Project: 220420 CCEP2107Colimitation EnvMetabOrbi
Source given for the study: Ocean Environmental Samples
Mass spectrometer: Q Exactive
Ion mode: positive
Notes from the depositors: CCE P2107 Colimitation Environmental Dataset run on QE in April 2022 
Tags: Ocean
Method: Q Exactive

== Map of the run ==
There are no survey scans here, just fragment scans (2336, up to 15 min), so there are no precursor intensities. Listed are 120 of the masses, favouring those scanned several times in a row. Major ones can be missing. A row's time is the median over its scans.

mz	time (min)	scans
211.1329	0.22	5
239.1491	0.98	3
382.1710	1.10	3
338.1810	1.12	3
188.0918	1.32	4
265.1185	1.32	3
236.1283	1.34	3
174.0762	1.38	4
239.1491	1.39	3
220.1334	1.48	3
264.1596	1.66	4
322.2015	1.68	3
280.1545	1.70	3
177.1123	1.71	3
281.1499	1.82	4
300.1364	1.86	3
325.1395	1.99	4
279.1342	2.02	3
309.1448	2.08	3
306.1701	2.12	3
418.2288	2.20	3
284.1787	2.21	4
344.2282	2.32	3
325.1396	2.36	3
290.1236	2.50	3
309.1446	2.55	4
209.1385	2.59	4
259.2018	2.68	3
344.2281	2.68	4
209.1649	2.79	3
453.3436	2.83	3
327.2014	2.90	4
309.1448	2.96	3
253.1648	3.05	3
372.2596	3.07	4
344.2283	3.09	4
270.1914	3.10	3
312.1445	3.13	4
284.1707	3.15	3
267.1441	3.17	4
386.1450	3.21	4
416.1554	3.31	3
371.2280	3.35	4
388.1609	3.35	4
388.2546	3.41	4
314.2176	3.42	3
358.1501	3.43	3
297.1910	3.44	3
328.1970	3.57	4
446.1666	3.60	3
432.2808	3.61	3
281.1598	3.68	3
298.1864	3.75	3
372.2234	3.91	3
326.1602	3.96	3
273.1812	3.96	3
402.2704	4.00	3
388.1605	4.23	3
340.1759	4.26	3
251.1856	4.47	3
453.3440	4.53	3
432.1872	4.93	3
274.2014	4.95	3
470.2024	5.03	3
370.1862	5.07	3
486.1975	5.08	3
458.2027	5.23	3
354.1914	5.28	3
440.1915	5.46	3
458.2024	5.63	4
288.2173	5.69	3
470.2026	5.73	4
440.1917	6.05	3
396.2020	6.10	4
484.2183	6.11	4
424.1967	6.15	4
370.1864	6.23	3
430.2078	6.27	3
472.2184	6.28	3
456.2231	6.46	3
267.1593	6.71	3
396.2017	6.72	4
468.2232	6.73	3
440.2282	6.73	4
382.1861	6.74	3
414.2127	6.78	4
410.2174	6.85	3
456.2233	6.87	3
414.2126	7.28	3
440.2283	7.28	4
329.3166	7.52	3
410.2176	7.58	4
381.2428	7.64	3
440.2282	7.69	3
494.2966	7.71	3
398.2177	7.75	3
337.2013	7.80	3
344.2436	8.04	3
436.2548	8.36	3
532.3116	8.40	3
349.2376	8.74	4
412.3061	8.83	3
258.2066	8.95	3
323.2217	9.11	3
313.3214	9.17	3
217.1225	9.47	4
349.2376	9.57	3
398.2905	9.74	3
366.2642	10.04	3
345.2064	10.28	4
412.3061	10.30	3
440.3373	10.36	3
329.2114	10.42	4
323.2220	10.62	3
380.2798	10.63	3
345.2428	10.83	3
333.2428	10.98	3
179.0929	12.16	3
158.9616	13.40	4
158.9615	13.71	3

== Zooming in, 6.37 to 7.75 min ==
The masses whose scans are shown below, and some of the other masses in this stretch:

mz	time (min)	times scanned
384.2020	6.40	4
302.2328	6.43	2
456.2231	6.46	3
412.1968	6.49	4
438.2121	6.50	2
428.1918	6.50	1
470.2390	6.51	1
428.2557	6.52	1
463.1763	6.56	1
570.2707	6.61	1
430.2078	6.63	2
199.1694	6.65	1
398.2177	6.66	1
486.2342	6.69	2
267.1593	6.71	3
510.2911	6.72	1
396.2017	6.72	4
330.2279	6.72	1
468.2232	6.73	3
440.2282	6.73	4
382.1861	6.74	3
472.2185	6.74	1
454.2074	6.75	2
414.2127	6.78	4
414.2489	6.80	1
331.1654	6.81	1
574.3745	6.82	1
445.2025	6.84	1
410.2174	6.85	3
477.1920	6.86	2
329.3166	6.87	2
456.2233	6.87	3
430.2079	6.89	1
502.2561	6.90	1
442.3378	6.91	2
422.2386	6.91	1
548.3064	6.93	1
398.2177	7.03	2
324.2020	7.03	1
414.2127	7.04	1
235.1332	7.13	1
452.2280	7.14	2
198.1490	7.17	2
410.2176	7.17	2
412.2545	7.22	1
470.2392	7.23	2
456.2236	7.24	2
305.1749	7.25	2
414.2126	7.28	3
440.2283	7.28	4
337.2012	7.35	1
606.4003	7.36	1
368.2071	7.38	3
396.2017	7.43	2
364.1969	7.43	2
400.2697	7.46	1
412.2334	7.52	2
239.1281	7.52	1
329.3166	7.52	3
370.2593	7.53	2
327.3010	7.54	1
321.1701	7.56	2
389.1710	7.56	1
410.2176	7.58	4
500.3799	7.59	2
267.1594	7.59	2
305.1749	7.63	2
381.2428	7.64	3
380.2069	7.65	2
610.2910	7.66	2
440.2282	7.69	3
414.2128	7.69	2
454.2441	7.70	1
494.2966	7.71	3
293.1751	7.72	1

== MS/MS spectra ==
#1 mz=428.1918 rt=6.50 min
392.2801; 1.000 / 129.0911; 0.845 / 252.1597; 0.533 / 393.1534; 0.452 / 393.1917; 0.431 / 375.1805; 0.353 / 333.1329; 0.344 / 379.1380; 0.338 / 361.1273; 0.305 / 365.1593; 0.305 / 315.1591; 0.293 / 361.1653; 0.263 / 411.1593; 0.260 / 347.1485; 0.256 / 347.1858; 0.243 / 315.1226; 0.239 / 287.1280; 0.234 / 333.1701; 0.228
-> Composition C20H30NO9+; not identified further. (p = 0.91).
Annotated peaks:
- m/z 365.1593 C19H25O7+ (loss of CH5NO2)
- m/z 347.1485 C19H23O6+
- m/z 333.1701 C19H25O5+ (loss of CH5NO4)
- m/z 333.1329 C18H21O6+
- m/z 315.1591 C19H23O4+
- m/z 315.1226 C18H19O5+
- m/z 287.1280 C17H19O4+
- m/z 252.1597 C14H22NO3+ (loss of C6H8O6)
- m/z 129.0911 C7H13O2+

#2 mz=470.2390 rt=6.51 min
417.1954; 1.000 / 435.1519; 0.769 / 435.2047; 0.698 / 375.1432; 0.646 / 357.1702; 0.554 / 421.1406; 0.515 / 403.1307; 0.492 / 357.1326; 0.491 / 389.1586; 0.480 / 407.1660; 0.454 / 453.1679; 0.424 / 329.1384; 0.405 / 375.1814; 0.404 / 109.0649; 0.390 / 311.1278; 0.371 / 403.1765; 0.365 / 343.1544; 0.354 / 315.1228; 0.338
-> Ion C23H36NO9+, likely [M+NH4]+ of C23H32O9; structure open.

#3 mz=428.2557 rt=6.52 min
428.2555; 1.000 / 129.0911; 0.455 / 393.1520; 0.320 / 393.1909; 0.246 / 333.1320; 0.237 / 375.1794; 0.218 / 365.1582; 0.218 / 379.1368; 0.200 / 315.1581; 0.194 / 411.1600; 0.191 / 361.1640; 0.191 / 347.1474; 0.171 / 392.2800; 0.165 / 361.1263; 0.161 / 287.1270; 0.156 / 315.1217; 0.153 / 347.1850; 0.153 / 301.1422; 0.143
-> Mass differences fit HCl to 392.2800. Low-mass fragments fit 129.0911 C7H13O2+. No formula scored well. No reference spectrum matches.

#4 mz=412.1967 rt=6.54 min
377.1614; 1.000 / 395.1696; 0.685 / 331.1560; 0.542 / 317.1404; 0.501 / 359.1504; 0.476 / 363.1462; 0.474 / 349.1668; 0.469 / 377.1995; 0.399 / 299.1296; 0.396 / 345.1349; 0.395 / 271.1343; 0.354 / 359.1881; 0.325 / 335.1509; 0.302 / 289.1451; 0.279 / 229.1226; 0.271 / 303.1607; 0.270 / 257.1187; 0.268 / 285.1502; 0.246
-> Ion C20H30NO8+, likely [M+NH4]+ of C20H26O8; structure open.

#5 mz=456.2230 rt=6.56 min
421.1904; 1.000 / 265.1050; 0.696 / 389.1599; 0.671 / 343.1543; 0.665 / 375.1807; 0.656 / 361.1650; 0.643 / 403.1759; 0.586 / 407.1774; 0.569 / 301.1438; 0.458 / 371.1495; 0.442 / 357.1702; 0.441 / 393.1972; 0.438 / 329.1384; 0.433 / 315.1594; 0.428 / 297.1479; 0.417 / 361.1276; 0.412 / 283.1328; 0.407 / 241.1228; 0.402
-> Composition C22H34NO9+; not identified further. A better scan would help confirm this. (p = 0.98).
Annotated peaks:
- m/z 403.1759 C22H27O7+ (loss of 2 H2O + NH3)
- m/z 389.1599 C21H25O7+
- m/z 375.1807 C21H27O6+
- m/z 371.1495 C21H23O6+
- m/z 361.1650 C20H25O6+
- m/z 361.1276 C19H21O7+
- m/z 357.1702 C21H25O5+
- m/z 343.1543 C20H23O5+
- m/z 329.1384 C19H21O5+
- m/z 315.1594 C19H23O4+
- m/z 241.1228 C16H17O2+

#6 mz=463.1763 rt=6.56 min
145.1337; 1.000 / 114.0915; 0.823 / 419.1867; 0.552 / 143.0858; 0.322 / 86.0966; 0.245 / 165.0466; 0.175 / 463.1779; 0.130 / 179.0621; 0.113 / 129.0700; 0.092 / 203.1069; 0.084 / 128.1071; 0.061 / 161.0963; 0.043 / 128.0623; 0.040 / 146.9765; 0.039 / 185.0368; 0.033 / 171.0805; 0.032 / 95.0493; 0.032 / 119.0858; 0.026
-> Mass differences fit CO2 to 419.1867. Low-mass fragments fit 145.1337 C7H17N2O+, 143.0858 C11H11+, 129.0700 C10H9+, 128.1071 C7H14NO+, 114.0915 C6H12NO+, 86.0966 C5H12N+. No formula scored well. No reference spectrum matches.

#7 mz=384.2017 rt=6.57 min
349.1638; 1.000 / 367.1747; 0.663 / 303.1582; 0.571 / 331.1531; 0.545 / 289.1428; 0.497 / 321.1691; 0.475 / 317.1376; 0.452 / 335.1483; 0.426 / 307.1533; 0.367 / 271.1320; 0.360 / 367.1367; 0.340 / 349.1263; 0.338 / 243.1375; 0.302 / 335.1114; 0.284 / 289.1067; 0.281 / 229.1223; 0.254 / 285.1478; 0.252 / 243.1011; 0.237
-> Ion C19H30NO7+, likely [M+NH4]+ of C19H26O7; structure open.

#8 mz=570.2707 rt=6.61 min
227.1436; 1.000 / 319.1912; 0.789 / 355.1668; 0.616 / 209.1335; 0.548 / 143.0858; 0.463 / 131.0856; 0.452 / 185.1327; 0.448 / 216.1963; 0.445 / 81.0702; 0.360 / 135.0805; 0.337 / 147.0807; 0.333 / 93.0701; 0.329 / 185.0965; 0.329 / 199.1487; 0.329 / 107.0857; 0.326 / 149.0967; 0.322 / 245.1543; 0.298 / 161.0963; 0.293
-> Low-mass fragments fit 149.0967 C10H13O+, 143.0858 C11H11+, 135.0805 C9H11O+, 131.0856 C10H11+, 107.0857 C8H11+, 93.0701 C7H9+, 81.0702 C6H9+. Ranked ion formulas (unconfirmed): C26H45NNaO9S+, score 0.23. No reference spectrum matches.

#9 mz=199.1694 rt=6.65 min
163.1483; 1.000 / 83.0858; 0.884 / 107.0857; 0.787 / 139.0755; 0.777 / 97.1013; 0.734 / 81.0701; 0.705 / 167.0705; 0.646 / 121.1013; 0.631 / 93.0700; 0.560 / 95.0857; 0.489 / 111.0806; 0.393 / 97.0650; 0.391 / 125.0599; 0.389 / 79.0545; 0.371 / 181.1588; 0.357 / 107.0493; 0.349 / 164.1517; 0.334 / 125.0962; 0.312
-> Composition C12H23O2+; not identified further. (p = 1.00). Likely class: Lactones.
Annotated peaks:
- m/z 181.1588 C12H21O+ (loss of H2O)
- m/z 163.1483 C12H19+ (loss of 2 H2O)
- m/z 125.0962 C8H13O+ (loss of C4H10O)
- m/z 121.1013 C9H13+
- m/z 111.0806 C7H11O+ (loss of C5H12O)
- m/z 107.0857 C8H11+
- m/z 97.1013 C7H13+ (loss of C5H10O2)
- m/z 97.0650 C6H9O+ (loss of C6H14O)
- m/z 95.0857 C7H11+ (loss of C5H12O2)
- m/z 93.0700 C7H9+
- m/z 83.0858 C6H11+ (loss of C6H12O2)
- m/z 81.0701 C6H9+ (loss of C6H14O2)
- m/z 79.0545 C6H7+

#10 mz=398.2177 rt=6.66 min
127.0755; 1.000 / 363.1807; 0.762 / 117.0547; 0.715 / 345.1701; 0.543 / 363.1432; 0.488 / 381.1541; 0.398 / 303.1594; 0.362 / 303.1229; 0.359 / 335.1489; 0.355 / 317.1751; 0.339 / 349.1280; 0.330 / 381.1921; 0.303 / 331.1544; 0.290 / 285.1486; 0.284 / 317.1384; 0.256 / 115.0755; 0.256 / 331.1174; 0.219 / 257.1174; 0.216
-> Ion C20H32NO7+, likely [M+NH4]+ of C20H28O7; structure open. (p = 0.97).
Annotated peaks:
- m/z 381.1921 C20H29O7+ (loss of NH3)
- m/z 363.1807 C20H27O6+ (loss of H2O + NH3)
- m/z 345.1701 C20H25O5+ (loss of 2 H2O + NH3)
- m/z 335.1489 C18H23O6+
- m/z 331.1544 C19H23O5+
- m/z 317.1751 C19H25O4+
- m/z 317.1384 C18H21O5+
- m/z 303.1594 C18H23O4+
- m/z 303.1229 C17H19O5+
- m/z 285.1486 C18H21O3+
- m/z 127.0755 C7H11O2+
- m/z 117.0547 C5H9O3+
- m/z 115.0755 C6H11O2+

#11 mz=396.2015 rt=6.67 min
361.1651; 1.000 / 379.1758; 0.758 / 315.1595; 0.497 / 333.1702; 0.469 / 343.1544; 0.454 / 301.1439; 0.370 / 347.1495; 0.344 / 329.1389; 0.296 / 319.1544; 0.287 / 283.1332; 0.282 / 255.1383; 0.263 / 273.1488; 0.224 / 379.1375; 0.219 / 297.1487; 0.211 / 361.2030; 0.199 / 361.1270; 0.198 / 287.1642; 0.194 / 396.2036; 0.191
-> Ion C20H30NO7+, likely [M+NH4]+ of C20H26O7; structure open. (p = 0.97).
Annotated peaks:
- m/z 396.2036 precursor
- m/z 379.1758 C20H27O7+ (loss of NH3)
- m/z 361.1651 C20H25O6+ (loss of H2O + NH3)
- m/z 347.1495 C19H23O6+
- m/z 343.1544 C20H23O5+ (loss of 2 H2O + NH3)
- m/z 333.1702 C19H25O5+ (loss of CH5NO2)
- m/z 329.1389 C19H21O5+
- m/z 319.1544 C18H23O5+ (loss of C2H7NO2)
- m/z 315.1595 C19H23O4+
- m/z 301.1439 C18H21O4+
- m/z 297.1487 C19H21O3+
- m/z 287.1642 C18H23O3+ (loss of C2H7NO4)
- m/z 283.1332 C18H19O3+
- m/z 273.1488 C17H21O3+ (loss of C3H9NO4)
- m/z 255.1383 C17H19O2+

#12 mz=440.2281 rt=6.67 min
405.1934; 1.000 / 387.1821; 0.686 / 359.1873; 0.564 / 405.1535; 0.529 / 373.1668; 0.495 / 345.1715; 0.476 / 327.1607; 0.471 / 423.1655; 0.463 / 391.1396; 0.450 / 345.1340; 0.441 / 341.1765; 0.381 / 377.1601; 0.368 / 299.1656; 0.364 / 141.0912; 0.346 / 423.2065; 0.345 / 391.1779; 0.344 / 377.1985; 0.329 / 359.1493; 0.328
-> Ion C22H34NO8+, likely [M+NH4]+ of C22H30O8; structure open.

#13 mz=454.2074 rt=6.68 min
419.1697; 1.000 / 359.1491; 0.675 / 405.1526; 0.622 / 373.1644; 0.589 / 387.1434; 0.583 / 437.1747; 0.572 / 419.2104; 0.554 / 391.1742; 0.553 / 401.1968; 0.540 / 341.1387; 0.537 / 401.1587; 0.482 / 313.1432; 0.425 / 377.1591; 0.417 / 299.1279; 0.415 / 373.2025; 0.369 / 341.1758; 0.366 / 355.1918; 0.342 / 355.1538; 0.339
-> Ion C22H32NO9+, likely [M+NH4]+ of C22H28O9; structure open. (p = 0.97).
Annotated peaks:
- m/z 419.1697 C22H27O8+ (loss of H2O + NH3)
- m/z 387.1434 C21H23O7+
- m/z 377.1591 C20H25O7+ (loss of C2H7NO2)
- m/z 373.1644 C21H25O6+
- m/z 359.1491 C20H23O6+
- m/z 355.1538 C21H23O5+
- m/z 341.1758 C21H25O4+
- m/z 341.1387 C20H21O5+
- m/z 313.1432 C19H21O4+

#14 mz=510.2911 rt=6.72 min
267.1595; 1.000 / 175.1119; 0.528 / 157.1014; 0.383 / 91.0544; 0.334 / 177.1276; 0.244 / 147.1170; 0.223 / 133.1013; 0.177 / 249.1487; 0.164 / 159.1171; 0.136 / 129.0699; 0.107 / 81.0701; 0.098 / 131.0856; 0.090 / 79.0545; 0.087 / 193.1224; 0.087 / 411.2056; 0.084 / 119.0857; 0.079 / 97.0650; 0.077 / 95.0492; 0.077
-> Ion formula probably C23H44NO11+. (p = 0.75).
Annotated peaks:
- m/z 267.1595 C15H23O4+
- m/z 249.1487 C15H21O3+
- m/z 193.1224 C12H17O2+
- m/z 177.1276 C12H17O+
- m/z 175.1119 C12H15O+
- m/z 159.1171 C12H15+
- m/z 157.1014 C12H13+
- m/z 147.1170 C11H15+
- m/z 133.1013 C10H13+
- m/z 131.0856 C10H11+
- m/z 129.0699 C10H9+
- m/z 119.0857 C9H11+
- m/z 97.0650 C6H9O+
- m/z 95.0492 C6H7O+
- m/z 91.0544 C7H7+
- m/z 81.0701 C6H9+
- m/z 79.0545 C6H7+

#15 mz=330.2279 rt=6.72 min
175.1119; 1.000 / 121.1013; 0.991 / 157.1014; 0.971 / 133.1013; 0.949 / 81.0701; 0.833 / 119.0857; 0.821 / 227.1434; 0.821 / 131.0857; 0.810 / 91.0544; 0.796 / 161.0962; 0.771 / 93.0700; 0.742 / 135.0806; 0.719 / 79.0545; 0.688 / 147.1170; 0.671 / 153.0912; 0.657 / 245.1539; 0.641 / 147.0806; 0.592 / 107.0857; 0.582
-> Composition C17H32NO5+; not identified further. (p = 0.99).
Annotated peaks:
- m/z 245.1539 C16H21O2+
- m/z 227.1434 C16H19O+
- m/z 175.1119 C12H15O+
- m/z 161.0962 C11H13O+
- m/z 157.1014 C12H13+
- m/z 153.0912 C9H13O2+ (loss of C8H19NO3)
- m/z 147.1170 C11H15+
- m/z 147.0806 C10H11O+
- m/z 135.0806 C9H11O+
- m/z 133.1013 C10H13+
- m/z 131.0857 C10H11+
- m/z 121.1013 C9H13+
- m/z 119.0857 C9H11+
- m/z 107.0857 C8H11+
- m/z 93.0700 C7H9+
- m/z 91.0544 C7H7+
- m/z 81.0701 C6H9+
- m/z 79.0545 C6H7+

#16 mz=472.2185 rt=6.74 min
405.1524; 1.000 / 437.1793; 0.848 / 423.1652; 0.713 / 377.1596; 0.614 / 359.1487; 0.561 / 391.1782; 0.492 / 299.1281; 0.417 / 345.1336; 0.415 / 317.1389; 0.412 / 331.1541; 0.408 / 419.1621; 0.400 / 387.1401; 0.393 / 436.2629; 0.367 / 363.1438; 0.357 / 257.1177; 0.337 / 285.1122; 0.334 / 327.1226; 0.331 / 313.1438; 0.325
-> Composition C22H34NO10+; not identified further. (p = 1.00).
Annotated peaks:
- m/z 423.1652 C21H27O9+
- m/z 377.1596 C20H25O7+
- m/z 363.1438 C19H23O7+
- m/z 359.1487 C20H23O6+
- m/z 345.1336 C19H21O6+
- m/z 331.1541 C19H23O5+
- m/z 327.1226 C19H19O5+
- m/z 313.1438 C19H21O4+
- m/z 257.1177 C16H17O3+

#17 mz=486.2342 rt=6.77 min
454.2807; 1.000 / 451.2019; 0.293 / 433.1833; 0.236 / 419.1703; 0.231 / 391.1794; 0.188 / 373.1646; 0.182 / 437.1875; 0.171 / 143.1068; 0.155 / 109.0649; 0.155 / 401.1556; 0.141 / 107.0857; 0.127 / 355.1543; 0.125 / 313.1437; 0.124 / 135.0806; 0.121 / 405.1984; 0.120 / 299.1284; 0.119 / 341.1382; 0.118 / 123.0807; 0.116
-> Ion C23H36NO10+, likely [M+NH4]+ of C23H32O10; structure open.

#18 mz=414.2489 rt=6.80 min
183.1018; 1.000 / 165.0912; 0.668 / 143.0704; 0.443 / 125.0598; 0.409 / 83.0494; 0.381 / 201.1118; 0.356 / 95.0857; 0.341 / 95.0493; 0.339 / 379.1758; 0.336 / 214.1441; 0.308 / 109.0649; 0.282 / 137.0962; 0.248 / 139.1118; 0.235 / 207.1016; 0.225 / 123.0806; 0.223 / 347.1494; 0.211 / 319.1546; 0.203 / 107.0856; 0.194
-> Ion C21H36NO7+, likely [M+H]+ of C21H35NO7; structure open. (p = 0.89).
Annotated peaks:
- m/z 319.1546 C18H23O5+
- m/z 214.1441 C11H20NO3+
- m/z 207.1016 C12H15O3+
- m/z 201.1118 C10H17O4+
- m/z 183.1018 C10H15O3+
- m/z 165.0912 C10H13O2+
- m/z 143.0704 C7H11O3+
- m/z 139.1118 C9H15O+
- m/z 137.0962 C9H13O+
- m/z 125.0598 C7H9O2+
- m/z 123.0806 C8H11O+
- m/z 109.0649 C7H9O+
- m/z 107.0856 C8H11+
- m/z 95.0857 C7H11+
- m/z 95.0493 C6H7O+
- m/z 83.0494 C5H7O+

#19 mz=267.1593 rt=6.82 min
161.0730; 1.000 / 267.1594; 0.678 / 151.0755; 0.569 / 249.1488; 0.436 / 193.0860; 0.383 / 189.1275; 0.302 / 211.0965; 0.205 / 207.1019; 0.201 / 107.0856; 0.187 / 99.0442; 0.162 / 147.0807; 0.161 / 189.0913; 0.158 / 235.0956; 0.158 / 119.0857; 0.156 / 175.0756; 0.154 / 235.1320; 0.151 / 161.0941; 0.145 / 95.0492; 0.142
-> Ion C15H23O4+, likely [M+H]+ of C15H22O4; structure open. (p = 0.75).
Annotated peaks:
- m/z 267.1594 precursor
- m/z 249.1488 C15H21O3+ (loss of H2O)
- m/z 211.0965 C11H15O4+ (loss of C4H8)
- m/z 207.1019 C12H15O3+ (loss of C3H8O)
- m/z 193.0860 C11H13O3+ (loss of C4H10O)
- m/z 189.1275 C13H17O+ (loss of C2H6O3)
- m/z 189.0913 C12H13O2+
- m/z 151.0755 C9H11O2+ (loss of C6H12O2)
- m/z 147.0807 C10H11O+ (loss of C5H12O3)
- m/z 119.0857 C9H11+ (loss of C6H12O4)
- m/z 107.0856 C8H11+ (loss of C7H12O4)
- m/z 99.0442 C5H7O2+ (loss of C10H16O2)
- m/z 95.0492 C6H7O+ (loss of C9H16O3)

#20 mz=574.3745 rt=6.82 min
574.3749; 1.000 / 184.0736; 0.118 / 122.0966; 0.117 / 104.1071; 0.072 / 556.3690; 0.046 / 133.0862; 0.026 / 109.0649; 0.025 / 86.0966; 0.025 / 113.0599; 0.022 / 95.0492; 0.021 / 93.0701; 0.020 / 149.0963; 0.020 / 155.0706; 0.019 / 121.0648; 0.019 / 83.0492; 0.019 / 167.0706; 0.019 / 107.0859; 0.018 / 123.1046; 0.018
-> Ranked ion formulas (unconfirmed): C33H52NO7+, score 0.76. Under C33H52NO7+: fragments: 167.0706 C9H11O3+, 155.0706 C8H11O3+, 149.0963 C10H13O+, 122.0966 C8H12N+, 121.0648 C8H9O+, 113.0599 C6H9O2+, 109.0649 C7H9O+, 107.0859 C8H11+, 104.1071 C5H14NO+, 95.0492 C6H7O+, 93.0701 C7H9+, 86.0966 C5H12N+, 83.0492 C5H7O+. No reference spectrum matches.

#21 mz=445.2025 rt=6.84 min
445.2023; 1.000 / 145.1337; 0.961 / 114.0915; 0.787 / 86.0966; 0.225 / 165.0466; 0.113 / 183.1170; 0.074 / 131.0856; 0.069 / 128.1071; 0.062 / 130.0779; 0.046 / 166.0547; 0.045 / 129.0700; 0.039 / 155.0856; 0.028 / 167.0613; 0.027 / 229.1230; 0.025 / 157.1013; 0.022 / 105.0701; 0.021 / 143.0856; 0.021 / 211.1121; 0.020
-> Low-mass fragments fit 145.1337 C7H17N2O+, 131.0856 C10H11+, 128.1071 C7H14NO+, 114.0915 C6H12NO+, 86.0966 C5H12N+. No formula scored well. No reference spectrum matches.

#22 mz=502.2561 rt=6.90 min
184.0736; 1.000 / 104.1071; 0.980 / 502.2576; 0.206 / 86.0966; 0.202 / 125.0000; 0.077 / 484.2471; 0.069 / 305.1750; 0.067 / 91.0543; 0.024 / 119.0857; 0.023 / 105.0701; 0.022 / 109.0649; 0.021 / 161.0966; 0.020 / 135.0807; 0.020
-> Likely the lipid PC 16:4 (C24H40NO8P, [M+H]+). (p = 0.79).
Annotated peaks:
- m/z 502.2576 precursor
- m/z 484.2471 C24H39NO7P+ (loss of H2O)
- m/z 305.1750 C18H25O4+ (loss of C6H16NO4P)
- m/z 184.0736 C5H15NO4P+
- m/z 125.0000 C2H6O4P+
- m/z 104.1071 C5H14NO+
- m/z 86.0966 C5H12N+

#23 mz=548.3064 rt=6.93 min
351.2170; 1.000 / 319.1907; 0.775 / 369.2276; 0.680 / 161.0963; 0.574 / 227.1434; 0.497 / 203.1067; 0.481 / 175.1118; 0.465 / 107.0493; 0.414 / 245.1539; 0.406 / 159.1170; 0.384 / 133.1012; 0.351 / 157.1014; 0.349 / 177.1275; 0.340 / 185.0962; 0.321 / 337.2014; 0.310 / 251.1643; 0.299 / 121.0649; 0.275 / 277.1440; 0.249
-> Ion C26H46NO11+, likely [M+NH4]+ of C26H42O11; structure open. (p = 0.97).
Annotated peaks:
- m/z 369.2276 C20H33O6+ (loss of C6H13NO5)
- m/z 351.2170 C20H31O5+ (loss of C6H15NO6)
- m/z 337.2014 C19H29O5+
- m/z 277.1440 C16H21O4+
- m/z 251.1643 C15H23O3+
- m/z 245.1539 C16H21O2+
- m/z 227.1434 C16H19O+
- m/z 203.1067 C13H15O2+
- m/z 185.0962 C13H13O+
- m/z 177.1275 C12H17O+
- m/z 175.1118 C12H15O+
- m/z 161.0963 C11H13O+
- m/z 159.1170 C12H15+
- m/z 157.1014 C12H13+
- m/z 133.1012 C10H13+
- m/z 121.0649 C8H9O+
- m/z 107.0493 C7H7O+

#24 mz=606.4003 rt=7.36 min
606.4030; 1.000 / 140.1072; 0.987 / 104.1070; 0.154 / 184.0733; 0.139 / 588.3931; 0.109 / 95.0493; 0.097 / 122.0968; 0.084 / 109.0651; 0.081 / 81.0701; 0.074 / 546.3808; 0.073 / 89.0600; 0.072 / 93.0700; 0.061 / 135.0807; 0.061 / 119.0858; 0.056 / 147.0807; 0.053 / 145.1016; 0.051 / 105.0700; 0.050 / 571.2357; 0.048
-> Composition C34H56NO8+; not identified further. (p = 0.96).
Annotated peaks:
- m/z 606.4030 precursor
- m/z 546.3808 C32H52NO6+ (loss of C2H4O2)
- m/z 147.0807 C10H11O+
- m/z 145.1016 C11H13+
- m/z 140.1072 C8H14NO+
- m/z 135.0807 C9H11O+
- m/z 122.0968 C8H12N+
- m/z 119.0858 C9H11+
- m/z 109.0651 C7H9O+
- m/z 105.0700 C8H9+
- m/z 104.1070 C5H14NO+
- m/z 95.0493 C6H7O+
- m/z 93.0700 C7H9+
- m/z 81.0701 C6H9+

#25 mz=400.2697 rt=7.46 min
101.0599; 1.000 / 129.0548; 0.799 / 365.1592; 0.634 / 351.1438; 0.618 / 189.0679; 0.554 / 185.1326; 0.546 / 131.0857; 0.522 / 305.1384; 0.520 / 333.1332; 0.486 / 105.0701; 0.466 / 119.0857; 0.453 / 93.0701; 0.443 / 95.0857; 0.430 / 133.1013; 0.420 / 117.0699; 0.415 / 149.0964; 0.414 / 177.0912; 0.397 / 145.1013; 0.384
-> Ion C21H38NO6+, likely [M+NH4]+ of C21H34O6; structure open. (p = 0.94).
Annotated peaks:
- m/z 185.1326 C14H17+
- m/z 177.0912 C11H13O2+
- m/z 149.0964 C10H13O+
- m/z 145.1013 C11H13+
- m/z 133.1013 C10H13+
- m/z 131.0857 C10H11+
- m/z 129.0548 C6H9O3+
- m/z 119.0857 C9H11+
- m/z 117.0699 C9H9+
- m/z 105.0701 C8H9+
- m/z 101.0599 C5H9O2+
- m/z 95.0857 C7H11+
- m/z 93.0701 C7H9+

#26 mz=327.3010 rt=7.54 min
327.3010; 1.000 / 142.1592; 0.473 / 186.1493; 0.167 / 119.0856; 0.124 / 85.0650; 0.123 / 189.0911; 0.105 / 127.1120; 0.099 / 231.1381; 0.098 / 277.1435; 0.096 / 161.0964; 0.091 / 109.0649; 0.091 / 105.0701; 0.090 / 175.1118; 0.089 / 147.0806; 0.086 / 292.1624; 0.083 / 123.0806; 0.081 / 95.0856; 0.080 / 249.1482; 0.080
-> Ion C19H39N2O2+, likely [M+H]+ of C19H38N2O2; structure open. A better scan would help confirm this. (p = 0.70).
Annotated peaks:
- m/z 327.3010 precursor
- m/z 186.1493 C10H20NO2+ (loss of C9H19N)
- m/z 175.1118 C12H15O+
- m/z 161.0964 C11H13O+
- m/z 147.0806 C10H11O+
- m/z 142.1592 C9H20N+ (loss of C10H19NO2)
- m/z 127.1120 C8H15O+
- m/z 123.0806 C8H11O+
- m/z 119.0856 C9H11+
- m/z 109.0649 C7H9O+
- m/z 105.0701 C8H9+
- m/z 95.0856 C7H11+
- m/z 85.0650 C5H9O+

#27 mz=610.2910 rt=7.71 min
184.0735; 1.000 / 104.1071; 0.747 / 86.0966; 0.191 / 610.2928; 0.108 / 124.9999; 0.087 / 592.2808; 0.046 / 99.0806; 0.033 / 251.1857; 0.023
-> Ion C27H50NO10P2+; neutral C27H49NO10P2, RDBE 5; structure open.
Annotated peaks:
- m/z 610.2928 precursor
- m/z 592.2808 C27H48NO9P2+ (loss of H2O)
- m/z 184.0735 C5H15NO4P+
- m/z 124.9999 C2H6O4P+
- m/z 104.1071 C5H14NO+
- m/z 86.0966 C5H12N+

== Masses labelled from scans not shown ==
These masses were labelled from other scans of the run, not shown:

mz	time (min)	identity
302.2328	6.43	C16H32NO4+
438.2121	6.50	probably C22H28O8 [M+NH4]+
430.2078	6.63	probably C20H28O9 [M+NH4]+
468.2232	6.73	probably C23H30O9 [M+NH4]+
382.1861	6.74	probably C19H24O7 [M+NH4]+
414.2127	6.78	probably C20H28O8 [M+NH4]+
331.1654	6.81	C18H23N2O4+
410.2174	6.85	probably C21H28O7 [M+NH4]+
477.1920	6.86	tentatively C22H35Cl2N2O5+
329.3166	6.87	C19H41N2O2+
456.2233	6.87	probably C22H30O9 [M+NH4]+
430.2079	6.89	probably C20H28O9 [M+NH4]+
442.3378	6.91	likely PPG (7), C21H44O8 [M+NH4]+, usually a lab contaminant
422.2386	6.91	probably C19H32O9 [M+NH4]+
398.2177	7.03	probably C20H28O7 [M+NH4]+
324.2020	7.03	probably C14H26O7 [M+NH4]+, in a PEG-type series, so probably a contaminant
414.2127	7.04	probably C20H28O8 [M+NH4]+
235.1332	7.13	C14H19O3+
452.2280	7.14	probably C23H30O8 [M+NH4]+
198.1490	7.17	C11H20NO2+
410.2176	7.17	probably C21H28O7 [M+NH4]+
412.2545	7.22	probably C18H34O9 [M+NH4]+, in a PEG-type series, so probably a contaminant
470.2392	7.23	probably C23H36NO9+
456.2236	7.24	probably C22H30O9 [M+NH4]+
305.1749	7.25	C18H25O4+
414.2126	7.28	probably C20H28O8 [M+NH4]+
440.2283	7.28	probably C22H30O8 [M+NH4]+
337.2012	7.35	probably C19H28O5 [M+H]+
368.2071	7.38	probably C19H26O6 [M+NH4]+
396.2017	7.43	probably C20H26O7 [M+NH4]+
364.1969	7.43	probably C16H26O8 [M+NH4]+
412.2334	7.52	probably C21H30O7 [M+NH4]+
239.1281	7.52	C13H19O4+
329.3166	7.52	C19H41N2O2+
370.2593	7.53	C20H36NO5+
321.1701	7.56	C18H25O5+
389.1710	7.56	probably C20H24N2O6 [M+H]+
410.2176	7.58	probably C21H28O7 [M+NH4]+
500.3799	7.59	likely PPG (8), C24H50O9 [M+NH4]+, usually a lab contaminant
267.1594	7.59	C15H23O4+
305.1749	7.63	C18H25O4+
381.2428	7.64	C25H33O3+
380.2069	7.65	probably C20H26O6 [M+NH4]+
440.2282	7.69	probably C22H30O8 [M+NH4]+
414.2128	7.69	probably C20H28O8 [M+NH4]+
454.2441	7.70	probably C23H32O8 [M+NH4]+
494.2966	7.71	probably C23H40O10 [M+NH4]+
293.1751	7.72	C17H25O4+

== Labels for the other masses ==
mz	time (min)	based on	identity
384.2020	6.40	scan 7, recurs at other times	probably C19H26O7 [M+NH4]+ (perhaps background, or a peak's tail)
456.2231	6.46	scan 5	probably C22H34NO9+
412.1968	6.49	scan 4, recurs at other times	probably C20H26O8 [M+NH4]+ (perhaps background, or a peak's tail)
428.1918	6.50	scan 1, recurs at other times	C20H30NO9+ (perhaps background, or a peak's tail)
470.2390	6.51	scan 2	probably C23H32O9 [M+NH4]+
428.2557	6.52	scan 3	unknown
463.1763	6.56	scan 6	unknown
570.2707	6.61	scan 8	unknown
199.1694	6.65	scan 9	C12H23O2+
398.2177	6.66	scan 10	probably C20H28O7 [M+NH4]+
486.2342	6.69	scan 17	probably C23H32O10 [M+NH4]+
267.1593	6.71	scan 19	probably C15H22O4 [M+H]+
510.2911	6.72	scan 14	tentatively C23H44NO11+
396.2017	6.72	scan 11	probably C20H26O7 [M+NH4]+
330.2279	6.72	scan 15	C17H32NO5+
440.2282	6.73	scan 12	probably C22H30O8 [M+NH4]+
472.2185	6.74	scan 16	C22H34NO10+
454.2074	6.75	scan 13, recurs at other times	probably C22H28O9 [M+NH4]+ (perhaps background, or a peak's tail)
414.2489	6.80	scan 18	probably C21H35NO7 [M+H]+
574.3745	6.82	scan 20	unknown
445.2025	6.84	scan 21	unknown
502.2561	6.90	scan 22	likely PC 16:4, C24H40NO8P [M+H]+
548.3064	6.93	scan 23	probably C26H42O11 [M+NH4]+
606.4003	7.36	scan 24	C34H56NO8+
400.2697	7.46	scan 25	probably C21H34O6 [M+NH4]+
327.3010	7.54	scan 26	probably C19H38N2O2 [M+H]+
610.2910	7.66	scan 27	C27H50NO10P2+